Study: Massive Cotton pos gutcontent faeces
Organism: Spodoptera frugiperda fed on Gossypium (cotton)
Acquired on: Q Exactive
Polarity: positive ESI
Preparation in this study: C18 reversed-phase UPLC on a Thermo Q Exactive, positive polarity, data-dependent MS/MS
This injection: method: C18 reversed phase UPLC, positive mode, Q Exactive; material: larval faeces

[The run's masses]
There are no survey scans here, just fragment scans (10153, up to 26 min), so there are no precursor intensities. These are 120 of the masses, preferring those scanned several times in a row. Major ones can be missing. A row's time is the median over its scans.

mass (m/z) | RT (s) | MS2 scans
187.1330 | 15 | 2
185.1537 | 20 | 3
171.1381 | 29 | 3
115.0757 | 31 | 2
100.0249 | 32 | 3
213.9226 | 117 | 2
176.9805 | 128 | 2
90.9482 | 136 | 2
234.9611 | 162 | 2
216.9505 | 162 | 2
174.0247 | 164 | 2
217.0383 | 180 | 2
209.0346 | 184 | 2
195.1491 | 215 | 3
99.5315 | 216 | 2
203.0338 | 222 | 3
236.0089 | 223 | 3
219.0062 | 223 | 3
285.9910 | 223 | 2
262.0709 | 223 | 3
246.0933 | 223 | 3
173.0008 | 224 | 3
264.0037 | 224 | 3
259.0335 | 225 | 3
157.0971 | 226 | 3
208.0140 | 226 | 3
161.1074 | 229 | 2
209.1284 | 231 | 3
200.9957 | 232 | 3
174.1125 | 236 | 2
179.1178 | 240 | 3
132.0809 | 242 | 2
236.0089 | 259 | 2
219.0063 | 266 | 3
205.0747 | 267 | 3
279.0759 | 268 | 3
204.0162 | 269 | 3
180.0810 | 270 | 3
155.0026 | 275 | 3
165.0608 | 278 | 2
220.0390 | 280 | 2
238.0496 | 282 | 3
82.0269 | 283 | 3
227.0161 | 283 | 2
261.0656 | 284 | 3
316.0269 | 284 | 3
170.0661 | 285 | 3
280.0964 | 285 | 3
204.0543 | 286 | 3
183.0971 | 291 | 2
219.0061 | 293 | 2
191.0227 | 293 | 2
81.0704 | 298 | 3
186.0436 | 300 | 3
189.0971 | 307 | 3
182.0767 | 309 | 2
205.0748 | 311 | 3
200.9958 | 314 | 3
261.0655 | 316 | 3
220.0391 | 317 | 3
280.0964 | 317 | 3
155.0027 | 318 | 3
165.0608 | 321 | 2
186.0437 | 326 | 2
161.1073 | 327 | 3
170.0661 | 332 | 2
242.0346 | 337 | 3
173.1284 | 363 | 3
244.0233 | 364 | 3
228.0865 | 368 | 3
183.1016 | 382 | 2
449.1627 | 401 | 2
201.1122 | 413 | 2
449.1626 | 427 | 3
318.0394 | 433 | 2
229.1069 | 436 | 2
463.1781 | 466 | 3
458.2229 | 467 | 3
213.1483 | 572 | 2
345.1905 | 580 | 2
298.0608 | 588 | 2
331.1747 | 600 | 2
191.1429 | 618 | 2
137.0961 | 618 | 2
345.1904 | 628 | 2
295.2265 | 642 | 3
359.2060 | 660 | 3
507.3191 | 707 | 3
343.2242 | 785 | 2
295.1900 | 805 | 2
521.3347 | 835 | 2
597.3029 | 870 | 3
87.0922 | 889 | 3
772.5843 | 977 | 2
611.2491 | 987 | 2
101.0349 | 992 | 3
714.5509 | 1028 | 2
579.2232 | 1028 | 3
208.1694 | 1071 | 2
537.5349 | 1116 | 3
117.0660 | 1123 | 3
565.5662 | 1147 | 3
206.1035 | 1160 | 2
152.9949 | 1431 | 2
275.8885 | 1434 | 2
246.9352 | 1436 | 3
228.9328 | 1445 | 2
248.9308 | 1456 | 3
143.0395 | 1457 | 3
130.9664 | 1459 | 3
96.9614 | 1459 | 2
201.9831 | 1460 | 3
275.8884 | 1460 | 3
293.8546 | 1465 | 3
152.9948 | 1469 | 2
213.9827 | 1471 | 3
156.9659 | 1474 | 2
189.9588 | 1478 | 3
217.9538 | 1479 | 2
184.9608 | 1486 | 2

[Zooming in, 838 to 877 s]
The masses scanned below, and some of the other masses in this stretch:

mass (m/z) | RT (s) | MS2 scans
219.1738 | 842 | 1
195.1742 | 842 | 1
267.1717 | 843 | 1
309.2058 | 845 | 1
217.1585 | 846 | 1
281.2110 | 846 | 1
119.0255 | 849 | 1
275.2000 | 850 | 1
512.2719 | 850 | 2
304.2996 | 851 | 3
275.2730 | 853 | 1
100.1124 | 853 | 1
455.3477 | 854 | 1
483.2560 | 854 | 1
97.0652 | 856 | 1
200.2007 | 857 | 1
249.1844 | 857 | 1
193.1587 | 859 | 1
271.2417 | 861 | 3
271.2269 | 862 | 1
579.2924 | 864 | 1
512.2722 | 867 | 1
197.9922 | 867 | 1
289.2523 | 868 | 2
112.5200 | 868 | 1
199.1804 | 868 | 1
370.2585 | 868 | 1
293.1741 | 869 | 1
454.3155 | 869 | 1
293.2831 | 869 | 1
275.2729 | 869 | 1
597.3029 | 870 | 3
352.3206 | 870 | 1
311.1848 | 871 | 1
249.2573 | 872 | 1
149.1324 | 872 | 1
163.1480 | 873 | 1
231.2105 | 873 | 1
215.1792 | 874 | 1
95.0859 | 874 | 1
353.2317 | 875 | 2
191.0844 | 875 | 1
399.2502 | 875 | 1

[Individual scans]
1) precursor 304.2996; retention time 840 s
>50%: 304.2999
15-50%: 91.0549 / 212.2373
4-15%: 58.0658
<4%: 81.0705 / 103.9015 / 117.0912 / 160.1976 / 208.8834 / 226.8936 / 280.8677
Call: [M]+ of C21H38N: Benzododecinium, CCCCCCCCCCCC[N+](C)(C)Cc1ccccc1, or an isomer much like it. Confidence 0.94.
Fragment ions:
58.0658 C3H8N+
81.0705 C6H9+
91.0549 C7H7+
212.2373 C14H30N+ (loss of C7H8)
304.2999 precursor

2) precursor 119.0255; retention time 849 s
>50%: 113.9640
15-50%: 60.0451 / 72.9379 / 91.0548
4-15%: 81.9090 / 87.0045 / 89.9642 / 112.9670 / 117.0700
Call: Reads as inorganic or metal-containing ion. Confidence 0.80.

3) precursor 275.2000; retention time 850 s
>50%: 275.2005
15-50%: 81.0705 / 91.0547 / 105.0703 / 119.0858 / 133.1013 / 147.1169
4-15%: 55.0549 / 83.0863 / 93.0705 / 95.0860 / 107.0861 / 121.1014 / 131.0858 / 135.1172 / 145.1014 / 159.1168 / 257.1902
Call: Composition C18H27O2+; not identified further. Confidence 1.00. Class: Fatty Acyls.
Fragment ions:
55.0549 C4H7+
81.0705 C6H9+
83.0863 C6H11+
91.0547 C7H7+
93.0705 C7H9+
95.0860 C7H11+
105.0703 C8H9+
107.0861 C8H11+
119.0858 C9H11+
121.1014 C9H13+
131.0858 C10H11+
133.1013 C10H13+
135.1172 C10H15+
145.1014 C11H13+
147.1169 C11H15+
159.1168 C12H15+
257.1902 C18H25O+ (loss of H2O)
275.2005 precursor

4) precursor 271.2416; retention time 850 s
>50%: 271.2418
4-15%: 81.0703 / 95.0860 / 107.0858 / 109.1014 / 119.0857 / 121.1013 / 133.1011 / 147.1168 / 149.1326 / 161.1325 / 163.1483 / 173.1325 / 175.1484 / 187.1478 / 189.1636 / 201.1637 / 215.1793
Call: Composition C20H31+; not identified further. Confidence 1.00.
Fragment ions:
81.0703 C6H9+
95.0860 C7H11+
107.0858 C8H11+
109.1014 C8H13+
119.0857 C9H11+
121.1013 C9H13+
133.1011 C10H13+
147.1168 C11H15+
149.1326 C11H17+
161.1325 C12H17+
163.1483 C12H19+
173.1325 C13H17+ (loss of C7H14)
175.1484 C13H19+ (loss of C7H12)
187.1478 C14H19+ (loss of C6H12)
189.1636 C14H21+ (loss of C6H10)
201.1637 C15H21+ (loss of C5H10)
215.1793 C16H23+ (loss of C4H8)
271.2418 precursor

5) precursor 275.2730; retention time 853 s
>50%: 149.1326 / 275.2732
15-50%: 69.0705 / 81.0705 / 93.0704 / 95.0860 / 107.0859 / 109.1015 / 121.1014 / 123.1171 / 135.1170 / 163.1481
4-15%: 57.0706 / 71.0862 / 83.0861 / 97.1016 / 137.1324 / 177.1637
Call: Composition C20H35+; not identified further. Confidence 1.00.
Fragment ions:
57.0706 C4H9+
69.0705 C5H9+
71.0862 C5H11+
81.0705 C6H9+
83.0861 C6H11+
93.0704 C7H9+
95.0860 C7H11+
97.1016 C7H13+
107.0859 C8H11+
109.1015 C8H13+
121.1014 C9H13+
123.1171 C9H15+
135.1170 C10H15+
137.1324 C10H17+
149.1326 C11H17+
163.1481 C12H19+
177.1637 C13H21+ (loss of C7H14)
275.2732 precursor

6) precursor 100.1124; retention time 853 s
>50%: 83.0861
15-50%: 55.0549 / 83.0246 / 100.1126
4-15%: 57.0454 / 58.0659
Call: Composition C6H14N+; not identified further. Confidence 0.92.
Fragment ions:
55.0549 C4H7+ (loss of C2H7N)
58.0659 C3H8N+ (loss of C3H6)
83.0861 C6H11+ (loss of NH3)
100.1126 precursor

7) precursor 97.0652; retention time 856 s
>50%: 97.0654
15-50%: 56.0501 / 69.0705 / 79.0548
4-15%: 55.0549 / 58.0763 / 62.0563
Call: Tentative composition C6H9O+. Confidence 0.78.
Fragment ions:
55.0549 C4H7+ (loss of C2H2O)
69.0705 C5H9+ (loss of CO)
79.0548 C6H7+ (loss of H2O)
97.0654 precursor
Structure candidates for C6H8O [M+H]+, most likely first:
2-cyclohexen-1-one, O=C1C=CCCC1 15%
1-(cyclobuten-1-yl)ethanone, CC(=O)C1=CCC1 8%
3-methyl-2-cyclopenten-1-one, CC1=CC(=O)CC1 6%
5-methyl-3-methylidenefuran, C=C1C=C(C)OC1 6%
other 65%

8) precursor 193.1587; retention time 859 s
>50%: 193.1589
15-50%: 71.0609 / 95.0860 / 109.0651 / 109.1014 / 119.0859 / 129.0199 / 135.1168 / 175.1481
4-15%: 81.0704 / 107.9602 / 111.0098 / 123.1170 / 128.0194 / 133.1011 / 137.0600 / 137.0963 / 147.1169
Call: Composition C13H21O+; not identified further. Confidence 1.00.
Fragment ions:
81.0704 C6H9+
95.0860 C7H11+ (loss of C6H10O)
109.0651 C7H9O+ (loss of C6H12)
109.1014 C8H13+ (loss of C5H8O)
119.0859 C9H11+ (loss of C4H10O)
123.1170 C9H15+ (loss of C4H6O)
133.1011 C10H13+ (loss of C3H8O)
135.1168 C10H15+ (loss of C3H6O)
137.0963 C9H13O+ (loss of C4H8)
147.1169 C11H15+ (loss of C2H6O)
175.1481 C13H19+ (loss of H2O)
193.1589 precursor
Structure candidates for C13H20O [M+H]+, most likely first:
Ionone, CC(=O)C=CC1C(C)=CCCC1(C)C 25%
beta-ionone, CC(=O)C=CC1=C(C)CCCC1(C)C 18%
gamma-ionone, C=C1CCCC(C)(C)C1C=CC(C)=O 12%
CC(=O)CCC1=C(C)C=CCC1(C)C 7%
other 38%

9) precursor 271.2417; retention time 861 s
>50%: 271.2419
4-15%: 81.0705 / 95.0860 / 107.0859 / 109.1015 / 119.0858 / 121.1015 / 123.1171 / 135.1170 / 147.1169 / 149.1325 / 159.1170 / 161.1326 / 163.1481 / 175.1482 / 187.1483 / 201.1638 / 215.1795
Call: Composition C20H31+; not identified further. Confidence 1.00.
Fragment ions:
81.0705 C6H9+
95.0860 C7H11+
107.0859 C8H11+
109.1015 C8H13+
119.0858 C9H11+
121.1015 C9H13+
123.1171 C9H15+
135.1170 C10H15+
147.1169 C11H15+
149.1325 C11H17+
159.1170 C12H15+
161.1326 C12H17+
163.1481 C12H19+
175.1482 C13H19+ (loss of C7H12)
187.1483 C14H19+ (loss of C6H12)
201.1638 C15H21+ (loss of C5H10)
215.1795 C16H23+ (loss of C4H8)
271.2419 precursor

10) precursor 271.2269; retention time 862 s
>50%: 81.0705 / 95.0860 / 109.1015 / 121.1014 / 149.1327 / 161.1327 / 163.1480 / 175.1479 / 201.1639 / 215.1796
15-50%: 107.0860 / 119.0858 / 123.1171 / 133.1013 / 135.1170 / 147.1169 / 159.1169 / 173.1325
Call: Composition C16H31O3+; not identified further. Confidence 0.98.
Fragment ions:
81.0705 C6H9+
95.0860 C7H11+
107.0860 C8H11+
109.1015 C8H13+
119.0858 C9H11+
121.1014 C9H13+
123.1171 C9H15+
133.1013 C10H13+
135.1170 C10H15+
147.1169 C11H15+
149.1327 C11H17+
173.1325 C13H17+
175.1479 C13H19+
201.1639 C15H21+

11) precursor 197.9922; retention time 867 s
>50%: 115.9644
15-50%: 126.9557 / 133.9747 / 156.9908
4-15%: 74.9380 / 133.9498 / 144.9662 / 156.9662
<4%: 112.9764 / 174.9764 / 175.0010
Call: Reads as inorganic or metal-containing ion. Confidence 0.80.

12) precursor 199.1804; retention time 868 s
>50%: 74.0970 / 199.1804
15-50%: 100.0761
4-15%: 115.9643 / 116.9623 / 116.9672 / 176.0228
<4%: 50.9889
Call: Likely formula C11H22N2O ([M+H]+, ion C11H23N2O+). Confidence 0.93.
Fragment ions:
74.0970 C4H12N+
100.0761 C5H10NO+ (loss of C6H13N)
199.1804 precursor
Structure candidates for C11H22N2O [M+H]+, most likely first:
3-cyclohexyl-1,1-diethylurea, CCN(CC)C(=O)NC1CCCCC1 20%
other 80%

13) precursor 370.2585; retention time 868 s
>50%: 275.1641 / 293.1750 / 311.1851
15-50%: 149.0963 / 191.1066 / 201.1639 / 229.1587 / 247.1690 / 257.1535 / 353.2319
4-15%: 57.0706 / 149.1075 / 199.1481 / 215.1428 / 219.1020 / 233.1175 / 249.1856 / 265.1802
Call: Composition C20H36NO5+; not identified further. Confidence 0.96.
Fragment ions:
57.0706 C4H9+
149.0963 C10H13O+
191.1066 C12H15O2+
199.1481 C15H19+
201.1639 C15H21+
249.1856 C16H25O2+
257.1535 C17H21O2+
265.1802 C16H25O3+
275.1641 C17H23O3+
293.1750 C17H25O4+
311.1851 C17H27O5+ (loss of C3H9N)
353.2319 C20H33O5+ (loss of NH3)

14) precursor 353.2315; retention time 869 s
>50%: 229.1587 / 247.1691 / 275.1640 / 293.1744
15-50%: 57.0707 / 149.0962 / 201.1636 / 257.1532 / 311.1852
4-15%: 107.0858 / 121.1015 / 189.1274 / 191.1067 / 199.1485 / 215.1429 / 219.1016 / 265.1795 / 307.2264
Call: Likely formula C20H32O5 ([M+H]+, ion C20H33O5+). Confidence 0.95.
Fragment ions:
57.0707 C4H9+
107.0858 C8H11+
121.1015 C9H13+
149.0962 C10H13O+
189.1274 C13H17O+
191.1067 C12H15O2+
201.1636 C15H21+
247.1691 C16H23O2+
275.1640 C17H23O3+
311.1852 C17H27O5+ (loss of C3H6)

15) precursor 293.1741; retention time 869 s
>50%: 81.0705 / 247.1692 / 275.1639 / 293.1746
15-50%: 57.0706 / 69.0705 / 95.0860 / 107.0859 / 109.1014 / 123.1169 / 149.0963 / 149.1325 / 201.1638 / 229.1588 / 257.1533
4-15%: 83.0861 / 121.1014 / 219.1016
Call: Composition C17H25O4+; not identified further. Confidence 1.00.
Fragment ions:
57.0706 C4H9+
69.0705 C5H9+
81.0705 C6H9+
83.0861 C6H11+
95.0860 C7H11+
107.0859 C8H11+
109.1014 C8H13+
121.1014 C9H13+
123.1169 C9H15+
149.0963 C10H13O+
149.1325 C11H17+
201.1638 C15H21+ (loss of C2H4O4)
219.1016 C13H15O3+ (loss of C4H10O)
229.1588 C16H21O+ (loss of CH2O2 + H2O)
247.1692 C16H23O2+ (loss of CH2O2)
275.1639 C17H23O3+ (loss of H2O)
293.1746 precursor

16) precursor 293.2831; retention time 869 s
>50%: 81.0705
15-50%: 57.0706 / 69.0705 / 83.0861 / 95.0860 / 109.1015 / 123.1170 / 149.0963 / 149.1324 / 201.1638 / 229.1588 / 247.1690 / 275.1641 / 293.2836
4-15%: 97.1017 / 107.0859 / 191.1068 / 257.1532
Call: Likely formula C20H36O ([M+H]+, ion C20H37O+). Confidence 0.82.
Fragment ions:
57.0706 C4H9+
69.0705 C5H9+
81.0705 C6H9+
83.0861 C6H11+
95.0860 C7H11+
97.1017 C7H13+
107.0859 C8H11+
109.1015 C8H13+
123.1170 C9H15+
149.1324 C11H17+
293.2836 precursor

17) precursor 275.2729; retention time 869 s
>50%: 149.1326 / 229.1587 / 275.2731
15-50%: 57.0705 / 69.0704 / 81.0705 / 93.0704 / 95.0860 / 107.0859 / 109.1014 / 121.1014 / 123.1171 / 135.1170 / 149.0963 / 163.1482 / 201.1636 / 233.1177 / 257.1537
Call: Elutes with scan 16, and together they fit one molecule, C20H36O, as [M+H]+ there and [M+H-H2O]+ here. The ion is then C20H35+.
Fragment ions:
57.0705 C4H9+
69.0704 C5H9+
81.0705 C6H9+
93.0704 C7H9+
95.0860 C7H11+
107.0859 C8H11+
109.1014 C8H13+
121.1014 C9H13+
123.1171 C9H15+
135.1170 C10H15+
149.1326 C11H17+
163.1482 C12H19+
275.2731 precursor

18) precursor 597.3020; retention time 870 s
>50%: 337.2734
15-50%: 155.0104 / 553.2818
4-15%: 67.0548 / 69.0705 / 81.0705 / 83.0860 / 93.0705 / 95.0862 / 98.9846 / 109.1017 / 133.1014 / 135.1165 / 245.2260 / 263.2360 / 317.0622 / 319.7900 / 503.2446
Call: A weak lead: LPI 18:2, C27H49O12P, [M+H]+. Confidence 0.69.
Fragment ions:
67.0548 C5H7+
69.0705 C5H9+
81.0705 C6H9+
83.0860 C6H11+
93.0705 C7H9+
95.0862 C7H11+
98.9846 H4O4P+
109.1017 C8H13+
133.1014 C10H13+
135.1165 C10H15+
155.0104 C3H8O5P+
337.2734 C21H37O3+

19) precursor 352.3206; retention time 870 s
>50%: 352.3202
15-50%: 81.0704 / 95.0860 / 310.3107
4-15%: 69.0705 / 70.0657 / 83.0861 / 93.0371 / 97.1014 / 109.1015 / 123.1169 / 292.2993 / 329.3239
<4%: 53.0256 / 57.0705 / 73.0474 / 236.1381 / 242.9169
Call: Composition C22H42NO2+; not identified further. Confidence 0.97.
Fragment ions:
57.0705 C4H9+
69.0705 C5H9+
70.0657 C4H8N+
81.0704 C6H9+
83.0861 C6H11+
95.0860 C7H11+
97.1014 C7H13+
109.1015 C8H13+
123.1169 C9H15+
310.3107 C20H40NO+ (loss of C2H2O)
352.3202 precursor

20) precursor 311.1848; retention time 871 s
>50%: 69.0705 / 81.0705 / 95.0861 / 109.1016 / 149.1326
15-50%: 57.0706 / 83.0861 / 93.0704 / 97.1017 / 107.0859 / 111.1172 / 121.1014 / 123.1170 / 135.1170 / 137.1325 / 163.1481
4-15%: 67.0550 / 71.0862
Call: Tentative composition C17H27O5+. Confidence 0.63.
Fragment ions:
57.0706 C4H9+
67.0550 C5H7+
69.0705 C5H9+
71.0862 C5H11+
81.0705 C6H9+
83.0861 C6H11+
93.0704 C7H9+
95.0861 C7H11+
97.1017 C7H13+
107.0859 C8H11+
109.1016 C8H13+
111.1172 C8H15+
121.1014 C9H13+
123.1170 C9H15+
135.1170 C10H15+
137.1325 C10H17+
149.1326 C11H17+
163.1481 C12H19+

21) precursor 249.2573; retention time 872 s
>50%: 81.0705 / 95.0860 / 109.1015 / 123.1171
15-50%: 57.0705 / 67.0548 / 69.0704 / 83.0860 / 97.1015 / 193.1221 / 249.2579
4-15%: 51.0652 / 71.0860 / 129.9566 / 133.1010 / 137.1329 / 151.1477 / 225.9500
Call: Composition C18H33+; not identified further. Confidence 1.00.
Fragment ions:
57.0705 C4H9+
67.0548 C5H7+
69.0704 C5H9+
71.0860 C5H11+
81.0705 C6H9+
83.0860 C6H11+
95.0860 C7H11+
97.1015 C7H13+
109.1015 C8H13+
123.1171 C9H15+
137.1329 C10H17+
151.1477 C11H19+ (loss of C7H14)
249.2579 precursor

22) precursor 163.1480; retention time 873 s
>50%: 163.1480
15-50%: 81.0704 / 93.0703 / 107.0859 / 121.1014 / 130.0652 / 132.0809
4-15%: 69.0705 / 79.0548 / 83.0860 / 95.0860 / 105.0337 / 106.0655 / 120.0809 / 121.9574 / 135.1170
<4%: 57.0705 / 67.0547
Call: Composition C12H19+; not identified further. Confidence 0.99.
Fragment ions:
57.0705 C4H9+
67.0547 C5H7+ (loss of C7H12)
69.0705 C5H9+ (loss of C7H10)
79.0548 C6H7+ (loss of C6H12)
81.0704 C6H9+ (loss of C6H10)
83.0860 C6H11+ (loss of C6H8)
93.0703 C7H9+ (loss of C5H10)
95.0860 C7H11+ (loss of C5H8)
107.0859 C8H11+ (loss of C4H8)
121.1014 C9H13+ (loss of C3H6)
135.1170 C10H15+ (loss of C2H4)
163.1480 precursor

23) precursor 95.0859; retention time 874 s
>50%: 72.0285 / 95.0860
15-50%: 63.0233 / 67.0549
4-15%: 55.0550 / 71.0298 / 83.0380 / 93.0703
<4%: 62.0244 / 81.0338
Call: Mass differences fit C2H4 to 67.0549. Small ions: 93.0703 C7H9+, 67.0549 C5H7+, 55.0550 C4H7+.

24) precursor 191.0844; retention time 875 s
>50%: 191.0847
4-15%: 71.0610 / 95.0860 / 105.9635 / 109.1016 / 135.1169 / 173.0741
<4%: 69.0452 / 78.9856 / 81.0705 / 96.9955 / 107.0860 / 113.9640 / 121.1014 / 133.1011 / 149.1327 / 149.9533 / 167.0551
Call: Mass differences fit H2O to 173.0741. Small ions: 109.1016 C8H13+, 95.0860 C7H11+, 81.0705 C6H9+, 71.0610 C3H7N2+, 69.0452 C3H5N2+.

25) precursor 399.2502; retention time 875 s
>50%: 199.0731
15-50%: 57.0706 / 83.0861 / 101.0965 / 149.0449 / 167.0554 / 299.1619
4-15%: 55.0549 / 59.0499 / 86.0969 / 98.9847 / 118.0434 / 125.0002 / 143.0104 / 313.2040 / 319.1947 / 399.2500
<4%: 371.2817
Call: [M+H]+ of C18H39O7P: Tri(butoxyethyl)phosphate, CCCCOCCOP(=O)(OCCOCCCC)OCCOCCCC. Confidence 0.94.
Fragment ions:
55.0549 C4H7+
57.0706 C4H9+
59.0499 C3H7O+
83.0861 C6H11+
98.9847 H4O4P+
101.0965 C6H13O+
125.0002 C2H6O4P+
143.0104 C2H8O5P+
199.0731 C6H16O5P+
299.1619 C12H28O6P+
399.2500 precursor
Structure candidates for C18H39O7P [M+H]+, most likely first:
Tri(butoxyethyl)phosphate, CCCCOCCOP(=O)(OCCOCCCC)OCCOCCCC 94%
other 6%

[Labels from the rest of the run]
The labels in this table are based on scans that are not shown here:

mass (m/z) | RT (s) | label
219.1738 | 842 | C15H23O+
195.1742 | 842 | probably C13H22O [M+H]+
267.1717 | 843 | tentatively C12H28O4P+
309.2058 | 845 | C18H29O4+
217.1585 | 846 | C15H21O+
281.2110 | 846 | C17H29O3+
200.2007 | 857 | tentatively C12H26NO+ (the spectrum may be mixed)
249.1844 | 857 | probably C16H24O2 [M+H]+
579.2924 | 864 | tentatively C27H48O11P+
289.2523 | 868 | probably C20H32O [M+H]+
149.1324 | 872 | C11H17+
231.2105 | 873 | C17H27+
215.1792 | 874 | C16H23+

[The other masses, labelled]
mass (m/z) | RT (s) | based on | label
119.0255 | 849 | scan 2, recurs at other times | probably an inorganic or metal-containing ion (perhaps background, or a peak's tail)
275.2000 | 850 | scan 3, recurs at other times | C18H27O2+ (perhaps background, or a peak's tail)
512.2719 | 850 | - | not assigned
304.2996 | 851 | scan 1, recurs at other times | Benzododecinium or an isomer, C21H38N [M]+, usually a lab contaminant (perhaps background, or a peak's tail)
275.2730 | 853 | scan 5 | C20H35+
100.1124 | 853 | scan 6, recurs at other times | C6H14N+ (perhaps background, or a peak's tail)
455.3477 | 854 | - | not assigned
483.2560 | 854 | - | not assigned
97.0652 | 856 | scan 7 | tentatively C6H9O+
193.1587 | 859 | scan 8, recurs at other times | C13H21O+ (perhaps background, or a peak's tail)
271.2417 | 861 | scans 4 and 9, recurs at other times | C20H31+ (perhaps background, or a peak's tail)
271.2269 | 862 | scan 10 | C16H31O3+
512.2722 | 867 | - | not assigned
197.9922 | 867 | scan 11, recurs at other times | probably an inorganic or metal-containing ion (perhaps background, or a peak's tail)
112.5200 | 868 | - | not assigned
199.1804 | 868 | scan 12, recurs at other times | probably C11H22N2O [M+H]+ (perhaps background, or a peak's tail)
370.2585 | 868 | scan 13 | C20H36NO5+
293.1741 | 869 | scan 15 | C17H25O4+
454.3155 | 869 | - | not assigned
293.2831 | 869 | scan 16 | probably C20H36O [M+H]+
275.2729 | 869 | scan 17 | C20H35+
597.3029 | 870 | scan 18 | tentatively LPI 18:2, C27H49O12P [M+H]+
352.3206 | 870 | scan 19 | C22H42NO2+
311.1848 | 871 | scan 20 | tentatively C17H27O5+
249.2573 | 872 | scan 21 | C18H33+
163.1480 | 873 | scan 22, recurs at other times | C12H19+ (perhaps background, or a peak's tail)
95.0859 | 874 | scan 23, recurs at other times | not assigned (perhaps background, or a peak's tail)
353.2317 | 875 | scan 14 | probably C20H32O5 [M+H]+
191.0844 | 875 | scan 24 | not assigned
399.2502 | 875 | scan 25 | Tri(butoxyethyl)phosphate, C18H39O7P [M+H]+, usually a lab contaminant